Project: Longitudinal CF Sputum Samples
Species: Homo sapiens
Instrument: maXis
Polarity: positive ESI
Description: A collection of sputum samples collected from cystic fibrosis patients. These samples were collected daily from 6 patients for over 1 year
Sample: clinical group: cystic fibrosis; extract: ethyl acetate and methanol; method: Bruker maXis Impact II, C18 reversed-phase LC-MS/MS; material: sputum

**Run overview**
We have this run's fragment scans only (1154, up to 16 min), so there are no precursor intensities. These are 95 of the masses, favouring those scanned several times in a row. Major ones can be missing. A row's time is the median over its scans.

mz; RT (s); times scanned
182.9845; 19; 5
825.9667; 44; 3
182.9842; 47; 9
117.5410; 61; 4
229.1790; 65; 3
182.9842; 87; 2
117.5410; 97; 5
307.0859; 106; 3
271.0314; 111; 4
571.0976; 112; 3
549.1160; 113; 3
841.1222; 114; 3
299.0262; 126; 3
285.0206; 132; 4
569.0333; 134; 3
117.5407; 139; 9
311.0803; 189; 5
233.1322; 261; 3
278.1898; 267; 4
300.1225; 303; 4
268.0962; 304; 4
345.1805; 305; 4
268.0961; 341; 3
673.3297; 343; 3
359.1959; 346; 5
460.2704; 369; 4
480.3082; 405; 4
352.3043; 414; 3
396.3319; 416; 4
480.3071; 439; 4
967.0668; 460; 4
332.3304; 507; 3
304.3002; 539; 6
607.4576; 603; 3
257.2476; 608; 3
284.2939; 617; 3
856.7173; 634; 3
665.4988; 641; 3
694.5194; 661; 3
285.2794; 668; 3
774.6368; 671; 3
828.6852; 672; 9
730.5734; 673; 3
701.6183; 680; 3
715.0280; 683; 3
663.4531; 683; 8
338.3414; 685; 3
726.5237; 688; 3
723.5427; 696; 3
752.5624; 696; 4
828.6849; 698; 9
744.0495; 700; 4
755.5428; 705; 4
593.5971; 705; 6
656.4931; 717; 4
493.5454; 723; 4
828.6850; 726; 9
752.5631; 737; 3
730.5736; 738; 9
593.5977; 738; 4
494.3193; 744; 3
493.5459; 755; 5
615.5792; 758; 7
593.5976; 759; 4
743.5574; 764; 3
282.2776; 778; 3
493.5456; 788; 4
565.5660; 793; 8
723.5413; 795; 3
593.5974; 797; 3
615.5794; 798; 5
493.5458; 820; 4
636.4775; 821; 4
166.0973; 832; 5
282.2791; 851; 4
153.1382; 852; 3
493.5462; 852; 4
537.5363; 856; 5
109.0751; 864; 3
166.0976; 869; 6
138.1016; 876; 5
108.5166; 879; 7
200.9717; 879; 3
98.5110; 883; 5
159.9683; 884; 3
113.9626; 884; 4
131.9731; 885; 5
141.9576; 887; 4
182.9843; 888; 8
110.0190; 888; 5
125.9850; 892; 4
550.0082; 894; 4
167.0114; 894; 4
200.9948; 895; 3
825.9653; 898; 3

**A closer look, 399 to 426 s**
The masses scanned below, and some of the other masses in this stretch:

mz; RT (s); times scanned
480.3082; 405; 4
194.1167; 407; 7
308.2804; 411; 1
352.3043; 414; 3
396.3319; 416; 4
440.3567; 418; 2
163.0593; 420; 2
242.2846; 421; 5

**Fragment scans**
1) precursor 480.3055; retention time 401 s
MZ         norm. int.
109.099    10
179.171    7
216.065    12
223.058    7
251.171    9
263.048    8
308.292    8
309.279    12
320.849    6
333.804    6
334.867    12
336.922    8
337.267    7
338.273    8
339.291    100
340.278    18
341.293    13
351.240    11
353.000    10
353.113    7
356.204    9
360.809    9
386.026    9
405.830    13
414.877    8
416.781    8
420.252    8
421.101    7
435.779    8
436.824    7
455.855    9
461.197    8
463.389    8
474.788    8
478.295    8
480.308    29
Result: lysophosphatidylethanolamine; LPE 18:1; C23H46NO7P; [M+H]+.
Fragment ions: m/z 480.308 precursor; m/z 420.252 C20H39NO6P+ loss of C3H8O; m/z 339.291 C21H39O3+; m/z 309.279 C20H37O2+; m/z 308.292 C20H38NO+

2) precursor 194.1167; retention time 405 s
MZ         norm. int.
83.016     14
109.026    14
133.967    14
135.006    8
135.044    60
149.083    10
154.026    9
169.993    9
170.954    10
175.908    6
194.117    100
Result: Tentative composition C11H16NO2+.

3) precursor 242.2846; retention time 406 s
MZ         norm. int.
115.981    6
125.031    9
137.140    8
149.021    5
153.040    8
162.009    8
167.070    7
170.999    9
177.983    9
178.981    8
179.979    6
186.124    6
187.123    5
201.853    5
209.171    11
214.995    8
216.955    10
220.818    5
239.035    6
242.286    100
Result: Tentative composition C16H36N+. A better scan would help confirm this.

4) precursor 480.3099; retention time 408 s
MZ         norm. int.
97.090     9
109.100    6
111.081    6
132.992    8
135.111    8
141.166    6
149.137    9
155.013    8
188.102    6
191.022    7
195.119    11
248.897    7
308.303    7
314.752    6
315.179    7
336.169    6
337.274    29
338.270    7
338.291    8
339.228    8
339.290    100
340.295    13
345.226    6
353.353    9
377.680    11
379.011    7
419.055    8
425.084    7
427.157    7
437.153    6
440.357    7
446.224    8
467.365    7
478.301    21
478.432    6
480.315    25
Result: LPE 18:1, C23H46NO7P, [M+H]+; lysophosphatidylethanolamine by its class-specific fragments.
Fragment ions: m/z 339.290 C21H39O3+; m/z 339.228 C16H36O5P+; m/z 338.270 C20H36NO3+; m/z 337.274 C21H37O3+; m/z 111.081 C7H11O+; m/z 109.100 C8H13+

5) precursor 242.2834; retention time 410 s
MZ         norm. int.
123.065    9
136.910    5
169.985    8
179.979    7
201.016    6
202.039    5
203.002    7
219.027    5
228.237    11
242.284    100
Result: Tentative composition C16H36N+.

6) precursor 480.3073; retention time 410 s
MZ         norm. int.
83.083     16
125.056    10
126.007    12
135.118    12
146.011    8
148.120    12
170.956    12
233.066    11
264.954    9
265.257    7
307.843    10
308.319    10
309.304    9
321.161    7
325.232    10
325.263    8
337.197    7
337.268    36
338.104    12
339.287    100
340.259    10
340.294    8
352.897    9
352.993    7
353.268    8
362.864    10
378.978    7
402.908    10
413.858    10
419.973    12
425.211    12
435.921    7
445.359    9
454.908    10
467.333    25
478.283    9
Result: lysophosphatidylethanolamine; LPE 18:1; C23H46NO7P; [M+H]+. Double-bond position and branching are not determined.
Fragment ions: m/z 353.268 C21H37O4+; m/z 340.259 C16H39NO4P+; m/z 339.287 C21H39O3+; m/z 135.118 C10H15+

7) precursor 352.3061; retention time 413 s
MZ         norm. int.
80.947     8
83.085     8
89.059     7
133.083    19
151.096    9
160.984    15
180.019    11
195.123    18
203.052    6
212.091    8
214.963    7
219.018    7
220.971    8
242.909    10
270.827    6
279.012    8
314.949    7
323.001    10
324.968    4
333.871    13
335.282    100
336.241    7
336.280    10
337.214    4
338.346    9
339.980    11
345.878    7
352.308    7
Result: Tentative composition C18H42NO5+. This spectrum alone may not be enough to confirm it.

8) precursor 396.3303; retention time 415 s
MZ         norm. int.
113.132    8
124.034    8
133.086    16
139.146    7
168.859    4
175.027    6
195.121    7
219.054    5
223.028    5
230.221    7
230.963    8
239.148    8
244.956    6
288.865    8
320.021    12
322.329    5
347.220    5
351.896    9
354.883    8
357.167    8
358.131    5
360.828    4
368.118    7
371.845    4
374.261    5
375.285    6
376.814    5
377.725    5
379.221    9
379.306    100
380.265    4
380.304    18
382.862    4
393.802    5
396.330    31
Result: Mass differences fit NH3 to 379.306. Fragments with one fitting formula: 113.132 C8H17+.

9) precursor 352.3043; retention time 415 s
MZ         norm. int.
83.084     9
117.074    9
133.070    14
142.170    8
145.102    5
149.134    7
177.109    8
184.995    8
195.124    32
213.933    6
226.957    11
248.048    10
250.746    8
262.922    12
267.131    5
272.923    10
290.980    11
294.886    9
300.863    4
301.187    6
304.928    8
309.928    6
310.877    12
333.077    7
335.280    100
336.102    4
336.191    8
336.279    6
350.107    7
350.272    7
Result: Mass differences fit NH3 to 335.280. Fragments with one fitting formula: 145.102 C11H13+, 83.084 C6H11+.

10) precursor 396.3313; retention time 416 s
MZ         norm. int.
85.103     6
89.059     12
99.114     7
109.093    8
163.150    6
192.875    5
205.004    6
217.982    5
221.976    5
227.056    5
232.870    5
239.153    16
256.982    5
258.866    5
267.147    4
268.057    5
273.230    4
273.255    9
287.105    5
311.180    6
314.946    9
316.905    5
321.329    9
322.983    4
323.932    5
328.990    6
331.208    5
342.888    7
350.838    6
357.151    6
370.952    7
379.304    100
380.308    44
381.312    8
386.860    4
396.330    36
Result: Mass differences fit NH3 to 379.304. Fragments with one fitting formula: 89.059 C4H9O2+.

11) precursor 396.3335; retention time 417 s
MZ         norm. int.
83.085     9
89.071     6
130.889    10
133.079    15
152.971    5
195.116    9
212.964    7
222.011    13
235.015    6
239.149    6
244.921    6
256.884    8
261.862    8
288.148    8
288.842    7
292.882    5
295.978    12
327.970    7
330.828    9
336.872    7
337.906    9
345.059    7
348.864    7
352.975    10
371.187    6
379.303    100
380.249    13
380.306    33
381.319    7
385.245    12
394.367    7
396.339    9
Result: Fragments with one fitting formula: 89.071 C3H9N2O+, 83.085 C6H11+.

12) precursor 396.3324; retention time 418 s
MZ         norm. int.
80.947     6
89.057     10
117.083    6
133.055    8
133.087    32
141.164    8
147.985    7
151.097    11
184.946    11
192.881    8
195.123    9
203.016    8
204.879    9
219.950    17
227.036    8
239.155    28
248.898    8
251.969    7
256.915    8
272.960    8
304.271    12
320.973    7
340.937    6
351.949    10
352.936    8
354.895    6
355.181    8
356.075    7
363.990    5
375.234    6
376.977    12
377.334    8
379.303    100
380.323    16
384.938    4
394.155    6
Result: Mass differences fit NH3 to 379.303. Fragments with one fitting formula: 141.164 C10H21+.

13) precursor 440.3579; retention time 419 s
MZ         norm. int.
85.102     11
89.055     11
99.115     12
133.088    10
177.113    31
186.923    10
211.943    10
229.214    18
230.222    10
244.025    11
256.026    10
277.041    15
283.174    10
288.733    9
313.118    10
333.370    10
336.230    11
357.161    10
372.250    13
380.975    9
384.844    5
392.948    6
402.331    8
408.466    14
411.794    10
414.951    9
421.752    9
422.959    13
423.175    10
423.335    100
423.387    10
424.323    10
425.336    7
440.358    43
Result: Tentative composition C22H50NO7+. This spectrum alone may not be enough to confirm it.

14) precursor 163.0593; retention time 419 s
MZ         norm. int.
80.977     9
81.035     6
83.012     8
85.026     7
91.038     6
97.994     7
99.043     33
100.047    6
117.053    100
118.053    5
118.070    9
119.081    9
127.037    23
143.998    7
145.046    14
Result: The ion is C6H11O5+. A better scan would help confirm this.
Fragment ions: m/z 117.053 C5H9O3+ loss of CH2O2; m/z 99.043 C5H7O2+ loss of CH2O2 + H2O; m/z 91.038 C3H7O3+ loss of C3H4O2; m/z 83.012 C4H3O2+

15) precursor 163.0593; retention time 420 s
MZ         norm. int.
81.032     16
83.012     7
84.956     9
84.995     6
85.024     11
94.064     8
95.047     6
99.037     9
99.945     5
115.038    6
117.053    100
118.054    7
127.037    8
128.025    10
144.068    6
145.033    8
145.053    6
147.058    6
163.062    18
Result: The ion is C6H11O5+.
Fragment ions: m/z 117.053 C5H9O3+ loss of CH2O2; m/z 115.038 C5H7O3+ loss of CH4O2; m/z 83.012 C4H3O2+; m/z 81.032 C5H5O+

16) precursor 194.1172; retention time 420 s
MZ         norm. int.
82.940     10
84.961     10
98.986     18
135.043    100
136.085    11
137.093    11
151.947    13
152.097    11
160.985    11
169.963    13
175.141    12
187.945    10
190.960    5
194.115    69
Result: Tentative composition C11H16NO2+.

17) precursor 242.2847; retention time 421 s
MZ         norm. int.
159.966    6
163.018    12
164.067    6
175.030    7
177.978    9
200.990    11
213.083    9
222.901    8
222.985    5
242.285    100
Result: Tentative composition C16H36N+. A better scan would help confirm this.

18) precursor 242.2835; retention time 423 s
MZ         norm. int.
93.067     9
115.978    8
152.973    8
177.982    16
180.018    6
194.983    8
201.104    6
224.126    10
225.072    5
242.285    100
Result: Tentative composition C16H36N+.

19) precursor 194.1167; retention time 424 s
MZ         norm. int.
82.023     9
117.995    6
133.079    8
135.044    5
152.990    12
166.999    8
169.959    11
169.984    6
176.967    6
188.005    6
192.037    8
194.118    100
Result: Tentative composition C11H16NO2+. A better scan would help confirm this.

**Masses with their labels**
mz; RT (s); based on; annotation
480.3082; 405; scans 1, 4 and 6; LPE 18:1, C23H46NO7P [M+H]+
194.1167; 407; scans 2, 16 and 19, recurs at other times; tentatively C11H16NO2+ (perhaps background, or a peak's tail)
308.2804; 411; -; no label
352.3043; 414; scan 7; tentatively C18H42NO5+
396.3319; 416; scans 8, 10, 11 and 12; no label
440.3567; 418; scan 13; tentatively C22H50NO7+
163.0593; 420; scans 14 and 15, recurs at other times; probably C6H11O5+ (perhaps background, or a peak's tail)
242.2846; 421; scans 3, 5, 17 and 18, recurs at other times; tentatively C16H36N+ (perhaps background, or a peak's tail)